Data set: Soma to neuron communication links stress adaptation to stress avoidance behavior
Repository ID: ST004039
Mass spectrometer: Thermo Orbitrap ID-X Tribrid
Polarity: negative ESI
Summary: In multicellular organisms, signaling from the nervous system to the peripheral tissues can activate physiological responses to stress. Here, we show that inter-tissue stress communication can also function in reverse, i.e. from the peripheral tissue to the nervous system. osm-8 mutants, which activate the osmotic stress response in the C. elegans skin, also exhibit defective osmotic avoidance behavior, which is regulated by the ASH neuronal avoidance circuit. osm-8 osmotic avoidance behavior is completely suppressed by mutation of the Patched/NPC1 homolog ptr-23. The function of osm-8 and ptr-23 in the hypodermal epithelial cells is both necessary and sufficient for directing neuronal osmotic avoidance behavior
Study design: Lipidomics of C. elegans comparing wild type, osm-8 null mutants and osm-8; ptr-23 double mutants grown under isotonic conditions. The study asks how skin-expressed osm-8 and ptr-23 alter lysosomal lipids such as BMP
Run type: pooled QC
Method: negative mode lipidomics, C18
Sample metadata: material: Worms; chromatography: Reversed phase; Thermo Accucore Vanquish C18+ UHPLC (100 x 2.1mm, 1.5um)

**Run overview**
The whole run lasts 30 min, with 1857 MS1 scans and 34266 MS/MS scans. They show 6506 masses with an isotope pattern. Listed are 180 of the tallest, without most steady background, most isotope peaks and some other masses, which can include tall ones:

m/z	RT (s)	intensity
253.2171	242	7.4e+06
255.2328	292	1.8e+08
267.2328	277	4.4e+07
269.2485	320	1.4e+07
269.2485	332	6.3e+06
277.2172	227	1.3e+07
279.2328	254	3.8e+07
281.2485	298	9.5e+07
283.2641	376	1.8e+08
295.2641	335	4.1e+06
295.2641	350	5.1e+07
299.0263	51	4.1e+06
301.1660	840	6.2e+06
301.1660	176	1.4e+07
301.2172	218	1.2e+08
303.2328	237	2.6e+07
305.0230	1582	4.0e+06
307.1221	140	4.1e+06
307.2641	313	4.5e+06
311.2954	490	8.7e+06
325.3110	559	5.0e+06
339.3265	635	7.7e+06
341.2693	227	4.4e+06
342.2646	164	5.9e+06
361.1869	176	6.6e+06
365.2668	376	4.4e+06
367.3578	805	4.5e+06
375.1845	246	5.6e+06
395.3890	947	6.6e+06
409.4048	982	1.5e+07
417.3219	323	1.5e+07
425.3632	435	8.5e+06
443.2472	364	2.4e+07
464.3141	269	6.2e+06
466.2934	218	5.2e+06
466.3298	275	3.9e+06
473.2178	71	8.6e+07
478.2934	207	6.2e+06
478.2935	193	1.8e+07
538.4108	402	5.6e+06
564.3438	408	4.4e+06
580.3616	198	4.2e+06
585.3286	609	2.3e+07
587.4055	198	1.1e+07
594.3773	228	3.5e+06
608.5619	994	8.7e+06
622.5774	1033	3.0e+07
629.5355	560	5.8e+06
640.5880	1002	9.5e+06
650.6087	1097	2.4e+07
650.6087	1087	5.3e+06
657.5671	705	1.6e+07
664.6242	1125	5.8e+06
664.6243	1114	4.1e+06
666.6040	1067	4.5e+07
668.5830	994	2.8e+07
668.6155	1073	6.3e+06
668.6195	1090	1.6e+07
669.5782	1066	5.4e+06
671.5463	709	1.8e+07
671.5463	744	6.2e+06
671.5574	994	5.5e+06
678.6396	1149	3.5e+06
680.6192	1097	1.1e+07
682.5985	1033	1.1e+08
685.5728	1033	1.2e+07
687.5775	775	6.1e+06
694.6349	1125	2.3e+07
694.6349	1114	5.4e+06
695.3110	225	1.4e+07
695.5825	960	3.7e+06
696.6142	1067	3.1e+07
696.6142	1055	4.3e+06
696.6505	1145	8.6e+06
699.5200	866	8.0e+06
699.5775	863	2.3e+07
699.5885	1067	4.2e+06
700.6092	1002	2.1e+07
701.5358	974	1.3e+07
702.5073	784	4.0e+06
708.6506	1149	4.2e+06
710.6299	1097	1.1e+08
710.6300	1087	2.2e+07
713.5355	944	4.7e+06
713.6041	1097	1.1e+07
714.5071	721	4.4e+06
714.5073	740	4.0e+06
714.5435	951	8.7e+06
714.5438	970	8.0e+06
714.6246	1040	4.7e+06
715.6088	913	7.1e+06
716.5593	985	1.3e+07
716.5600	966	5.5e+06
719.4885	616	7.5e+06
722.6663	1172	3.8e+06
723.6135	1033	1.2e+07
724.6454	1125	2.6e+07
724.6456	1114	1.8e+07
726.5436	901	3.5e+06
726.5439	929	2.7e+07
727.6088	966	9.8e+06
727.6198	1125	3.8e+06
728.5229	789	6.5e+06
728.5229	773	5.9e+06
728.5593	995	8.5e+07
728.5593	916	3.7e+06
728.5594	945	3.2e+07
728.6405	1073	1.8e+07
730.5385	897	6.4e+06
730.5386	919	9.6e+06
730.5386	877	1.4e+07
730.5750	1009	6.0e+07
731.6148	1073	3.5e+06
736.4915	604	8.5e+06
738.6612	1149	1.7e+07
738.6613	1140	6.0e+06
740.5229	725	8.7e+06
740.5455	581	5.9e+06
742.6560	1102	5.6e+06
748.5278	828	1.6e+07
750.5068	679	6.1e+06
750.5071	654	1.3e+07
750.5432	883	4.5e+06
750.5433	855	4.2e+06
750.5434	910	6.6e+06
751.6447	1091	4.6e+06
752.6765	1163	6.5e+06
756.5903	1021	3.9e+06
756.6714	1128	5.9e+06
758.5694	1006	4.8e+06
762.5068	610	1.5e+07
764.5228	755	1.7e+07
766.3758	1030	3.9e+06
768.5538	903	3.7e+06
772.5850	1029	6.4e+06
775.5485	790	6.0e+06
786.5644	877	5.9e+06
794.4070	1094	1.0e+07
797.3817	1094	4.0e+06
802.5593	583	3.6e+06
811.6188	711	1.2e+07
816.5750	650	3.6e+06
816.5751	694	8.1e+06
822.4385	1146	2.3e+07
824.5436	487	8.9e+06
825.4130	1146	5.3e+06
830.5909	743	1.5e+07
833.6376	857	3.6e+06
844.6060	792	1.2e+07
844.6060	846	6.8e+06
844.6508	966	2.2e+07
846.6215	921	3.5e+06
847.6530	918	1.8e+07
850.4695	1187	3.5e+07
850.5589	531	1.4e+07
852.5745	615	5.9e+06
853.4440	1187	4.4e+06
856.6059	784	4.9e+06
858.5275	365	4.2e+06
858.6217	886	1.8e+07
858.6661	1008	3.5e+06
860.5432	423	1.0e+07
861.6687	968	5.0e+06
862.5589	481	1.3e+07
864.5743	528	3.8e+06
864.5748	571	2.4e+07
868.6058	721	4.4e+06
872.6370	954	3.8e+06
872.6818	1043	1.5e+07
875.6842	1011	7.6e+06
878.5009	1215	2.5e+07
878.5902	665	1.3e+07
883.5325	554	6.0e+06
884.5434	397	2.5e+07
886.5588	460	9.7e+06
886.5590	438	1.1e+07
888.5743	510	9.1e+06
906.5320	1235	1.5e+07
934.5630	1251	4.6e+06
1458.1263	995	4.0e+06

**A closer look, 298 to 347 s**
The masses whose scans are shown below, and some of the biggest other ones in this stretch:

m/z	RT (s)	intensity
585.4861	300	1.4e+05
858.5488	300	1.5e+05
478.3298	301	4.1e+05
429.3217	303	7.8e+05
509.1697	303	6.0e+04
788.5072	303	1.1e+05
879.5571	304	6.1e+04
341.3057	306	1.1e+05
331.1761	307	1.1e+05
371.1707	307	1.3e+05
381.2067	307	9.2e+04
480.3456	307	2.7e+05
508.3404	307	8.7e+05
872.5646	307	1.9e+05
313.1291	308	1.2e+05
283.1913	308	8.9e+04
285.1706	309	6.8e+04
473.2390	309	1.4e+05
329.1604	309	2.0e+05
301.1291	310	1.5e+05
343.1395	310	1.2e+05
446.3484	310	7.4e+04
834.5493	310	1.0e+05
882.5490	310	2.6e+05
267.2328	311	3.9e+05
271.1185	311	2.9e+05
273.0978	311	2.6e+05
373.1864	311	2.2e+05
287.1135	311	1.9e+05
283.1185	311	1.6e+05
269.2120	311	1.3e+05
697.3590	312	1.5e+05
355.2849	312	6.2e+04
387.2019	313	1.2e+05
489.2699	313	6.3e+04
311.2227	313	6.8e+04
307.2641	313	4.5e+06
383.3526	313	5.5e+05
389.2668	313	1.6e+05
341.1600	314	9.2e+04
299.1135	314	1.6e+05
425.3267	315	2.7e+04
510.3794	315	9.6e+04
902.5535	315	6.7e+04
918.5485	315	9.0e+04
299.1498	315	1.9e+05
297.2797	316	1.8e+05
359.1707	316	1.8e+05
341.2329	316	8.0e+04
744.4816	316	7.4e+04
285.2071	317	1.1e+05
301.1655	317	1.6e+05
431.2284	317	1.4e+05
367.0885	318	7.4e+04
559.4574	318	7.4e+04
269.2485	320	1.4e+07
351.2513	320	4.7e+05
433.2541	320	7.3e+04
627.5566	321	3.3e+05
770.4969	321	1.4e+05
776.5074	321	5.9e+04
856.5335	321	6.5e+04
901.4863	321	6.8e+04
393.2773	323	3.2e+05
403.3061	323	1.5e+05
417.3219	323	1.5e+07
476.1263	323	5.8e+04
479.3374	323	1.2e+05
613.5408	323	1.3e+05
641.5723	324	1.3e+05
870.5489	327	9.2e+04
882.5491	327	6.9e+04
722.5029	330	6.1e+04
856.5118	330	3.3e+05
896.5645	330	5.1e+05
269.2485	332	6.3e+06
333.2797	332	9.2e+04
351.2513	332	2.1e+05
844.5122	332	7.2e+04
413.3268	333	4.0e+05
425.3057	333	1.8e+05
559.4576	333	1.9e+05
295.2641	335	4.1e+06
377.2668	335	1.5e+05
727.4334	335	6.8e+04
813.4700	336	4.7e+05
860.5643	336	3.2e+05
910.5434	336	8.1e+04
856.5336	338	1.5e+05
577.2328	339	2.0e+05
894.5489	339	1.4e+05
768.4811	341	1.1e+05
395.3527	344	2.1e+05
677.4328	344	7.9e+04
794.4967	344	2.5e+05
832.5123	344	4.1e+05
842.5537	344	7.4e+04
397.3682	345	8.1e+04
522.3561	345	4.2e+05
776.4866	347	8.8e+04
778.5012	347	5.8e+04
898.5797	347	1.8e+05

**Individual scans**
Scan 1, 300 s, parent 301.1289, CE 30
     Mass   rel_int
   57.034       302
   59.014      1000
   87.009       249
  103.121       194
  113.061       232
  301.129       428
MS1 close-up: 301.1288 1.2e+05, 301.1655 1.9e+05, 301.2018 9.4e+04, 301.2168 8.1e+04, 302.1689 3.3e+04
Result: Composition C14H21O7-; not identified further.
Assigned peaks:
  301.129: C14H21O7- precursor
  113.061: C6H9O2-
  87.009: C3H3O3-
  59.014: C2H3O2-
  57.034: C3H5O-

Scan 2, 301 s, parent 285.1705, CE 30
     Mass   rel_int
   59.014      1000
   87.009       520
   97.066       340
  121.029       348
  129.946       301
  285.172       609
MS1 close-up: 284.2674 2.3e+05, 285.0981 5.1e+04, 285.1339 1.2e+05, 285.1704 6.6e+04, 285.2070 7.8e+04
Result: Composition C15H25O5-; not identified further.
Assigned peaks:
  285.172: C15H25O5- precursor
  121.029: C7H5O2-
  97.066: C6H9O-
  87.009: C3H3O3-
  59.014: C2H3O2-

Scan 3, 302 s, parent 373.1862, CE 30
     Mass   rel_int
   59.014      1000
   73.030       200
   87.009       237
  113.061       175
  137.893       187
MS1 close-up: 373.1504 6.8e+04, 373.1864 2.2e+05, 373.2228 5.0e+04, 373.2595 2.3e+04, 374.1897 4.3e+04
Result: Composition C18H29O8-; not identified further.
Assigned peaks:
  113.061: C6H9O2-
  87.009: C3H3O3-
  73.030: C3H5O2-
  59.014: C2H3O2-

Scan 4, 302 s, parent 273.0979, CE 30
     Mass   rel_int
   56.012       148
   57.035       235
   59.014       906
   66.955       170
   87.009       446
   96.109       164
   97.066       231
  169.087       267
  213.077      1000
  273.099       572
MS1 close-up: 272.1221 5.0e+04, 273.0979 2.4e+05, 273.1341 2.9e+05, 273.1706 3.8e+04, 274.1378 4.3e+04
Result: Composition C12H17O7-; not identified further.
Assigned peaks:
  273.099: C12H17O7- precursor
  213.077: C10H13O5- (loss of C2H4O2)
  169.087: C9H13O3-
  97.066: C6H9O-
  87.009: C3H3O3-
  59.014: C2H3O2-
  57.035: C3H5O-

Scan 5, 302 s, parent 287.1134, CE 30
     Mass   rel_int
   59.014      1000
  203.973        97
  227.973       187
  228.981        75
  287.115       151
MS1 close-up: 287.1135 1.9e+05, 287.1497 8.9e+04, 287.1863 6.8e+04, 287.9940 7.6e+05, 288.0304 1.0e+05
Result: Ion formula probably C13H19O7-.
Assigned peaks:
  287.115: C13H19O7- precursor
  59.014: C2H3O2-

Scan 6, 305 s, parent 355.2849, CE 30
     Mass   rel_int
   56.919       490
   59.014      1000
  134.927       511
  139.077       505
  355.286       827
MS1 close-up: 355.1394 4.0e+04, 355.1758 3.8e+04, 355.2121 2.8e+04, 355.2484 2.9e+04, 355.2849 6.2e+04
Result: Composition C21H39O4-; not identified further.
Assigned peaks:
  355.286: C21H39O4- precursor
  139.077: C8H11O2-
  59.014: C2H3O2-

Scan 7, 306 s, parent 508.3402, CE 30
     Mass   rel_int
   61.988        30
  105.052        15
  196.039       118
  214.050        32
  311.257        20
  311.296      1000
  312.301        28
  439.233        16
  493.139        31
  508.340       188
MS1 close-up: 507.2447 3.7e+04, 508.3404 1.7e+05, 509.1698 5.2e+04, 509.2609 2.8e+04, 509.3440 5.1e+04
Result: Level 3: LPE 20:0 | C25H52NO7P | [M-H]-.
Assigned peaks:
  508.340: C25H51NO7P- precursor
  311.296: C20H39O2-
  196.039: C5H11NO5P-

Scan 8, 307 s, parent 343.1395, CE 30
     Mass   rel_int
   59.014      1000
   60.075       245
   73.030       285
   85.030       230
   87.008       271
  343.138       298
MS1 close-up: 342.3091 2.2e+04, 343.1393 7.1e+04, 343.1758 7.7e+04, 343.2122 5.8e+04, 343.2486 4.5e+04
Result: Composition C16H23O8-; not identified further.
Assigned peaks:
  343.138: C16H23O8- precursor
  87.008: C3H3O3-
  85.030: C4H5O2-
  73.030: C3H5O2-
  59.014: C2H3O2-

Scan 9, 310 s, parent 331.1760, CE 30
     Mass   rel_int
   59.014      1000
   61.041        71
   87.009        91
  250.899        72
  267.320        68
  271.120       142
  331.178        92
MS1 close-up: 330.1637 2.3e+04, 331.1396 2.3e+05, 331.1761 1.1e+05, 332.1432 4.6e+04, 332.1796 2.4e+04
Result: Composition C16H27O7-; not identified further.
Assigned peaks:
  331.178: C16H27O7- precursor
  87.009: C3H3O3-
  59.014: C2H3O2-

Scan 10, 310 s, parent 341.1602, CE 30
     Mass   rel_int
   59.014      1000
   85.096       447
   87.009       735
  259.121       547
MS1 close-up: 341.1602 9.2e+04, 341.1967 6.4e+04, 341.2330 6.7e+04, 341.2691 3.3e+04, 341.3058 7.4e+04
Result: Composition C17H25O7-; not identified further.
Assigned peaks:
  87.009: C3H3O3-
  59.014: C2H3O2-

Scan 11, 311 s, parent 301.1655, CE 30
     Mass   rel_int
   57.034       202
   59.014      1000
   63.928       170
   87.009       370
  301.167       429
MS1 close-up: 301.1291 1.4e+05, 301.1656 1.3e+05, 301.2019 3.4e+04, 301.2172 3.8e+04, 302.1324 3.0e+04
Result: Composition C15H25O6-; not identified further.
Assigned peaks:
  301.167: C15H25O6- precursor
  87.009: C3H3O3-
  59.014: C2H3O2-
  57.034: C3H5O-

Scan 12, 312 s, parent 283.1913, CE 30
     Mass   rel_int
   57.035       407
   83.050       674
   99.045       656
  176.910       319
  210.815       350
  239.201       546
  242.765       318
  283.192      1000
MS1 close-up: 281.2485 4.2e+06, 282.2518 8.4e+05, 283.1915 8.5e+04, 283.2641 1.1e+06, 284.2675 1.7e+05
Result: Composition C16H27O4-; not identified further.
Assigned peaks:
  283.192: C16H27O4- precursor
  239.201: C15H27O2- (loss of CO2)
  99.045: C5H7O2-
  83.050: C5H7O-
  57.035: C3H5O-

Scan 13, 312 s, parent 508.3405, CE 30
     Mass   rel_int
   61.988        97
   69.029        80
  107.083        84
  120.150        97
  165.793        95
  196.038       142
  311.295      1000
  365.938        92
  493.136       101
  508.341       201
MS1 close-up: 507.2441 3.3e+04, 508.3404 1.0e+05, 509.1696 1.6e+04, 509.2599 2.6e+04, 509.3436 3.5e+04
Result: lysophosphatidylethanolamine; LPE 20:0; C25H52NO7P; [M-H]-.
Assigned peaks:
  508.341: C25H51NO7P- precursor
  311.295: C20H39O2-
  196.038: C5H11NO5P-

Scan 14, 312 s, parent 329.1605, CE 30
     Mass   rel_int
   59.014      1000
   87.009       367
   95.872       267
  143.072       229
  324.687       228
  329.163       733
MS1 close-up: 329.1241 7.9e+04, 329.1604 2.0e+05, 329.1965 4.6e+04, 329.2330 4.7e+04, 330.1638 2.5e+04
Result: Tentative formulas, best first: C16H25O7- 0.79. If C16H25O7-: assigned ions: 143.072 C7H11O3-, 87.009 C3H3O3-, 59.014 C2H3O2-. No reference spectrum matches.

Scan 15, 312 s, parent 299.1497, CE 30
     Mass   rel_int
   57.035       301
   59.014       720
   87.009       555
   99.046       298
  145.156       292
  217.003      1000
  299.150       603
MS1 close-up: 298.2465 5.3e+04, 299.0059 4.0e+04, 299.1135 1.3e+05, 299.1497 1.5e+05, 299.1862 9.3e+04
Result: Composition C15H23O6-; not identified further. Another ion of the same compound would help confirm this. The spectrum may be mixed.
Assigned peaks:
  299.150: C15H23O6- precursor
  99.046: C5H7O2-
  87.009: C3H3O3-
  59.014: C2H3O2-
  57.035: C3H5O-

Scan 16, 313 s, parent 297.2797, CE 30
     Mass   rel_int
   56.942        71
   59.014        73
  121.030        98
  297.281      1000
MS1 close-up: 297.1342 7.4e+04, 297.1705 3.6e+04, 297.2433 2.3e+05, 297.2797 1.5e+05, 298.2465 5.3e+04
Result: Ion formula probably C19H37O2-. The spectrum may be mixed.

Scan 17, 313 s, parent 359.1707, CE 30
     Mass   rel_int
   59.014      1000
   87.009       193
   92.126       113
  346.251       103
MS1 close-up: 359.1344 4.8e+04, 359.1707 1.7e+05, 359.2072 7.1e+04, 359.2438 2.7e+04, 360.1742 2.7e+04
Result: Composition C17H27O8-; not identified further.
Assigned peaks:
  87.009: C3H3O3-
  59.014: C2H3O2-

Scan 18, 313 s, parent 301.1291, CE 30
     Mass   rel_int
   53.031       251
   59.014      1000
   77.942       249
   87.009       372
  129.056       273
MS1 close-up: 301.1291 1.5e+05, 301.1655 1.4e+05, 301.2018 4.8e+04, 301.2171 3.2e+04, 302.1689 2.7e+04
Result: Ion formula probably C14H21O7-. The spectrum may be mixed.
Assigned peaks:
  129.056: C6H9O3-
  87.009: C3H3O3-
  59.014: C2H3O2-

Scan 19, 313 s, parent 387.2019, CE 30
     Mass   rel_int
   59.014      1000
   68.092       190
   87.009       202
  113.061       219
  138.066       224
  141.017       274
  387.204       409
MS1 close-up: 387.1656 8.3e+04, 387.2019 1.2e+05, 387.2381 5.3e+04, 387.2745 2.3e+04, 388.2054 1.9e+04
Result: Ion formula probably C19H31O8-. This scan alone may not settle the call. The spectrum may be mixed.
Assigned peaks:
  387.204: C19H31O8- precursor
  113.061: C6H9O2-
  87.009: C3H3O3-
  59.014: C2H3O2-

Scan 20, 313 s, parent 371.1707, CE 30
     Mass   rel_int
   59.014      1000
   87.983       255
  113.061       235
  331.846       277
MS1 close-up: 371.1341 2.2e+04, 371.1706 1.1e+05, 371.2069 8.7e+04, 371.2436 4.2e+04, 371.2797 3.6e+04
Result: Ion formula probably C18H27O8-. The spectrum may be mixed.
Assigned peaks:
  113.061: C6H9O2-
  59.014: C2H3O2-

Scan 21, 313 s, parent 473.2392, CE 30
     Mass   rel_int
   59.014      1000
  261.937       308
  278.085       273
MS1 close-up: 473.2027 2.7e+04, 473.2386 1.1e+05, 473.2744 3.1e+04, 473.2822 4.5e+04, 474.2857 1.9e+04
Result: Ion formula probably C23H37O10-. Another ion of the same compound would help confirm this. The spectrum may be mixed.
Assigned peaks:
  59.014: C2H3O2-

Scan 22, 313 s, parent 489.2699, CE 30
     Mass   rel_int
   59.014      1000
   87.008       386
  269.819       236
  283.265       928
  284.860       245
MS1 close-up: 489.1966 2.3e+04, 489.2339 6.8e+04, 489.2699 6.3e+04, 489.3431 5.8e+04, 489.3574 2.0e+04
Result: Ion formula probably C24H41O10-. Another ion of the same compound would help confirm this. The spectrum may be mixed.

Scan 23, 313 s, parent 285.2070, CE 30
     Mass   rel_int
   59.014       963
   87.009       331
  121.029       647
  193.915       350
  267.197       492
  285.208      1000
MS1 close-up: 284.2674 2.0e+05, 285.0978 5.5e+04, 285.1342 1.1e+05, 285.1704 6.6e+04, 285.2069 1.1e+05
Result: Composition C16H29O4-; not identified further.
Assigned peaks:
  285.208: C16H29O4- precursor
  267.197: C16H27O3- (loss of H2O)
  121.029: C7H5O2-
  87.009: C3H3O3-
  59.014: C2H3O2-

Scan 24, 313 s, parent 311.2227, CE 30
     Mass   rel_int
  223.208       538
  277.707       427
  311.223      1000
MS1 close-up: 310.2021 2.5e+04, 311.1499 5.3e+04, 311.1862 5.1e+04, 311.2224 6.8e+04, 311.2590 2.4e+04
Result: Composition C18H31O4-; not identified further. This scan alone may not settle the call. The spectrum may be mixed.

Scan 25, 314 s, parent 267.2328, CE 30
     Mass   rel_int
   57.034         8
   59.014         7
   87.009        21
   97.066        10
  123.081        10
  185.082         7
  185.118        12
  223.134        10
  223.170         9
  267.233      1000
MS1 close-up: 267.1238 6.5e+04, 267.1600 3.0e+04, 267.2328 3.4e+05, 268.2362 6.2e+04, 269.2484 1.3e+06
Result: Likely formula C17H32O2 ([M-H]-, ion C17H31O2-).

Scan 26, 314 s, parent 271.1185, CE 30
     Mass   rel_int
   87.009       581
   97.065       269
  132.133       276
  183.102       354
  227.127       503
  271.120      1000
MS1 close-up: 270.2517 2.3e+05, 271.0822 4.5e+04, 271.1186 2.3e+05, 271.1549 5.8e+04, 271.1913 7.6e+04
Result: Ion formula probably C13H19O6-.
Assigned peaks:
  271.120: C13H19O6- precursor
  183.102: C10H15O3- (loss of C3H4O3)
  97.065: C6H9O-
  87.009: C3H3O3-

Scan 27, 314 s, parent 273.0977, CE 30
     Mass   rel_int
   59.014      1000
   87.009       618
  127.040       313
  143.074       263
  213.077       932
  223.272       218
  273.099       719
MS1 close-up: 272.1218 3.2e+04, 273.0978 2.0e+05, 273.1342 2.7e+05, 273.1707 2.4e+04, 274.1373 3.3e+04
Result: Composition C12H17O7-; not identified further.
Assigned peaks:
  273.099: C12H17O7- precursor
  213.077: C10H13O5- (loss of C2H4O2)
  127.040: C6H7O3-
  87.009: C3H3O3-
  59.014: C2H3O2-

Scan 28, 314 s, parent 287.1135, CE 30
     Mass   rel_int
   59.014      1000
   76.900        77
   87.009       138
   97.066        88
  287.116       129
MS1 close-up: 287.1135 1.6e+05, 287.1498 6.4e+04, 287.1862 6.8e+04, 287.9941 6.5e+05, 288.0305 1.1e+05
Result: Ion formula probably C13H19O7-.
Assigned peaks:
  287.116: C13H19O7- precursor
  97.066: C6H9O-
  87.009: C3H3O3-
  59.014: C2H3O2-

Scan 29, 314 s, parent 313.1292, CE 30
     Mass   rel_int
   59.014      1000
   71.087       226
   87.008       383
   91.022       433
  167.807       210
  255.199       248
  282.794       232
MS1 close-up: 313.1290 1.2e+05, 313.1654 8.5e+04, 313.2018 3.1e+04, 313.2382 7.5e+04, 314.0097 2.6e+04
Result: Ion formula probably C15H21O7-. This scan alone may not settle the call. The spectrum may be mixed.
Assigned peaks:
  87.008: C3H3O3-
  71.087: C5H11-
  59.014: C2H3O2-

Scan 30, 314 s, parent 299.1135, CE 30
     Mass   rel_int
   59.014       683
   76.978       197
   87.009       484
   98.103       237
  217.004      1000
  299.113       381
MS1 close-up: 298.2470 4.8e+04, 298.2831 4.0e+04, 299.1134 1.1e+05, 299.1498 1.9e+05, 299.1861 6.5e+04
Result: Ion formula probably C14H19O7-. This scan alone may not settle the call. The spectrum may be mixed.

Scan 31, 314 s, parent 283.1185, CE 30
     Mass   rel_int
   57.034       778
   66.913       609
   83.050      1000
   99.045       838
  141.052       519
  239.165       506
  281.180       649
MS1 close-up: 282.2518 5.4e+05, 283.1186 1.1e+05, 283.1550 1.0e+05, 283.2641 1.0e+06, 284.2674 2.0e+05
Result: Composition C14H19O6-; not identified further. This scan alone may not settle the call. The spectrum may be mixed.
Assigned peaks:
  99.045: C5H7O2-
  83.050: C5H7O-
  57.034: C3H5O-

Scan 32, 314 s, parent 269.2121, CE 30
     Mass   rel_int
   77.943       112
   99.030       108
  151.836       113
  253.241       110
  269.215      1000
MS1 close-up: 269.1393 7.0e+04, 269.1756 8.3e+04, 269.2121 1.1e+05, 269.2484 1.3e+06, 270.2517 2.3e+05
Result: Ion formula probably C16H29O3-. This scan alone may not settle the call. The spectrum may be mixed.

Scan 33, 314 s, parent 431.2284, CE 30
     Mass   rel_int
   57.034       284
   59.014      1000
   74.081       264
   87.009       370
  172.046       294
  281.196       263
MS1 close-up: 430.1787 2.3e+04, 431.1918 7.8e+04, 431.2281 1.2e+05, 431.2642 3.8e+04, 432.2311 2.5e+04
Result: Composition C21H35O9-; not identified further.
Assigned peaks:
  281.196: C13H29O6-
  87.009: C3H3O3-
  59.014: C2H3O2-
  57.034: C3H5O-

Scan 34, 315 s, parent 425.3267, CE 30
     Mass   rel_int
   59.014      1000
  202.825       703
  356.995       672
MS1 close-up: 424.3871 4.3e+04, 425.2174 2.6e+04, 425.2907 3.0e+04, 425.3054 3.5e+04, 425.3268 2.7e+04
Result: Ion formula probably C25H45O5-. Another ion of the same compound would help confirm this. The spectrum may be mixed.

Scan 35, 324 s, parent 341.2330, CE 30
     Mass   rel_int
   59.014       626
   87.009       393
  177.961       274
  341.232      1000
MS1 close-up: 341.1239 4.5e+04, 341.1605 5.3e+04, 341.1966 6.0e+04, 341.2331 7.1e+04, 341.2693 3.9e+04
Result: Composition C19H33O5-; not identified further.
Assigned peaks:
  341.232: C19H33O5- precursor
  87.009: C3H3O3-
  59.014: C2H3O2-

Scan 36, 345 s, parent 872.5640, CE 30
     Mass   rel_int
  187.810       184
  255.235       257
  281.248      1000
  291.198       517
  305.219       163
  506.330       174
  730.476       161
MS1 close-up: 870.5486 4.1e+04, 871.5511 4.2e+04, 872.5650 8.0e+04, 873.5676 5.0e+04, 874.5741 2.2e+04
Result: Ion formula probably C46H83NO12P-. This scan alone may not settle the call.

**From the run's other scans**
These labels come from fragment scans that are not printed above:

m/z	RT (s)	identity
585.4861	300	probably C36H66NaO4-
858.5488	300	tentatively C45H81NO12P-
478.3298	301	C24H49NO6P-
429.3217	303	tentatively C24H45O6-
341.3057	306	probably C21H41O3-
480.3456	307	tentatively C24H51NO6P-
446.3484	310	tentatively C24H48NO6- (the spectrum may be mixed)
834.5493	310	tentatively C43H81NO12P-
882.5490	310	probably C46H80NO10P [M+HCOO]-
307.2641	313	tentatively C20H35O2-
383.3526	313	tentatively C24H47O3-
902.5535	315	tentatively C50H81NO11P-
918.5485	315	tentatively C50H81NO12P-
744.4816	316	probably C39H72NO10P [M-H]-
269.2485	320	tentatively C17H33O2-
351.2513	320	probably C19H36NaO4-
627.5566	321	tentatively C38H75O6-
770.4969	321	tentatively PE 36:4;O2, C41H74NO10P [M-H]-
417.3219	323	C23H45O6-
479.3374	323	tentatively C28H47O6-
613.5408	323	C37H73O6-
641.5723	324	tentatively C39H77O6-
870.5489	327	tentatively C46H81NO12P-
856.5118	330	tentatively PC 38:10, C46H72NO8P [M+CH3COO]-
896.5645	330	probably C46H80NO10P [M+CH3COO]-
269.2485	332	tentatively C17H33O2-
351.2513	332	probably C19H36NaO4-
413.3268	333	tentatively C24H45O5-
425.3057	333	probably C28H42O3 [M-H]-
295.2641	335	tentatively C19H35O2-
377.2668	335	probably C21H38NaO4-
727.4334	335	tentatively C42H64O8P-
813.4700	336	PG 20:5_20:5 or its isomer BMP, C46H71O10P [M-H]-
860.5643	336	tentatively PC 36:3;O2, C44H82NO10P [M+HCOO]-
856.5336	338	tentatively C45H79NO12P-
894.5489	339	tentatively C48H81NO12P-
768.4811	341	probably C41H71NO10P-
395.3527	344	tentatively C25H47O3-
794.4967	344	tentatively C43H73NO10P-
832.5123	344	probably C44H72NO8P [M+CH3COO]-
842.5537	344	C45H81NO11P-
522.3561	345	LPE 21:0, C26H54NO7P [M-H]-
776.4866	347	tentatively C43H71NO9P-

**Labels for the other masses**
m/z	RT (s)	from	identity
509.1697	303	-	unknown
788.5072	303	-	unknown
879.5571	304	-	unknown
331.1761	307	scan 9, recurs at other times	C16H27O7- (perhaps background, or a peak's tail)
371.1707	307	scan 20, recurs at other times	tentatively C18H27O8- (the spectrum may be mixed) (perhaps background, or a peak's tail)
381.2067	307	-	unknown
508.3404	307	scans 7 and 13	LPE 20:0, C25H52NO7P [M-H]-
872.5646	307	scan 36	tentatively C46H83NO12P-
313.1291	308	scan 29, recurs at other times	tentatively C15H21O7- (the spectrum may be mixed) (perhaps background, or a peak's tail)
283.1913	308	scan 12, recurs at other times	C16H27O4- (perhaps background, or a peak's tail)
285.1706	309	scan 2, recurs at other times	C15H25O5- (perhaps background, or a peak's tail)
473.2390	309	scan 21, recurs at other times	tentatively C23H37O10- (the spectrum may be mixed) (perhaps background, or a peak's tail)
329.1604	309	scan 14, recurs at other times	unknown (perhaps background, or a peak's tail)
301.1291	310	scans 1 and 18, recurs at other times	C14H21O7- (perhaps background, or a peak's tail)
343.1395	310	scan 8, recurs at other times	C16H23O8- (perhaps background, or a peak's tail)
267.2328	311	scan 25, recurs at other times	probably C17H32O2 [M-H]- (perhaps background, or a peak's tail)
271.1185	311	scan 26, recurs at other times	tentatively C13H19O6- (perhaps background, or a peak's tail)
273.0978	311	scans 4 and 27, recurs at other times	C12H17O7- (perhaps background, or a peak's tail)
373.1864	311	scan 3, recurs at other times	C18H29O8- (perhaps background, or a peak's tail)
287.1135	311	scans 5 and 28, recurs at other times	tentatively C13H19O7- (perhaps background, or a peak's tail)
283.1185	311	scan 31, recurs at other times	probably C14H19O6- (the spectrum may be mixed) (perhaps background, or a peak's tail)
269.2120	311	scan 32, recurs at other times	tentatively C16H29O3- (the spectrum may be mixed) (perhaps background, or a peak's tail)
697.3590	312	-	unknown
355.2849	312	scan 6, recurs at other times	C21H39O4- (perhaps background, or a peak's tail)
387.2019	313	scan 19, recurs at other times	tentatively C19H31O8- (the spectrum may be mixed) (perhaps background, or a peak's tail)
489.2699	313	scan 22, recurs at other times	tentatively C24H41O10- (the spectrum may be mixed) (perhaps background, or a peak's tail)
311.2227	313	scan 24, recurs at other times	probably C18H31O4- (the spectrum may be mixed) (perhaps background, or a peak's tail)
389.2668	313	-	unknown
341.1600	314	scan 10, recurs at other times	C17H25O7- (perhaps background, or a peak's tail)
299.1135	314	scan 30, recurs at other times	tentatively C14H19O7- (the spectrum may be mixed) (perhaps background, or a peak's tail)
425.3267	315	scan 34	tentatively C25H45O5- (the spectrum may be mixed)
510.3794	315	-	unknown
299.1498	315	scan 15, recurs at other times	probably C15H23O6- (the spectrum may be mixed) (perhaps background, or a peak's tail)
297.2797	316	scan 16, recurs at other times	tentatively C19H37O2- (the spectrum may be mixed) (perhaps background, or a peak's tail)
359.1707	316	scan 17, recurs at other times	C17H27O8- (perhaps background, or a peak's tail)
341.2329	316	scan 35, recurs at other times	C19H33O5- (perhaps background, or a peak's tail)
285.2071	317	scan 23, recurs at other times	C16H29O4- (perhaps background, or a peak's tail)
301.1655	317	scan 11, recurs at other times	C15H25O6- (perhaps background, or a peak's tail)
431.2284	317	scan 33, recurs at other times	C21H35O9- (perhaps background, or a peak's tail)
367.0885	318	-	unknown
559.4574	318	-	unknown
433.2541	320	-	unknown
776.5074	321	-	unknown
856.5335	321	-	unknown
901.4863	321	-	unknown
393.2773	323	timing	probably [M+Cl]- of the molecule that gives 417.3219 (C21H42O4)
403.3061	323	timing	probably [M+HCOO]- of the molecule that gives 417.3219 (C21H42O4)
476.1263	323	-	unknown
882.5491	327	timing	probably [M+HCOO]- of the molecule that gives 896.5645 (C46H80NO10P)
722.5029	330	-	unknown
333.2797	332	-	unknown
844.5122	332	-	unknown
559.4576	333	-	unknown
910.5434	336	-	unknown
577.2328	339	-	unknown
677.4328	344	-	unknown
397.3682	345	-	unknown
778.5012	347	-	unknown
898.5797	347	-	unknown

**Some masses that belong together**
- At 323 s, 3 masses probably come from one molecule, C21H42O4: 417.3219 [M+CH3COO]-, 403.3061 [M+HCOO]- and 393.2773 [M+Cl]-.
- At 330 s, 2 masses probably come from one molecule, C46H80NO10P: 896.5645 [M+CH3COO]- and 882.5491 [M+HCOO]-.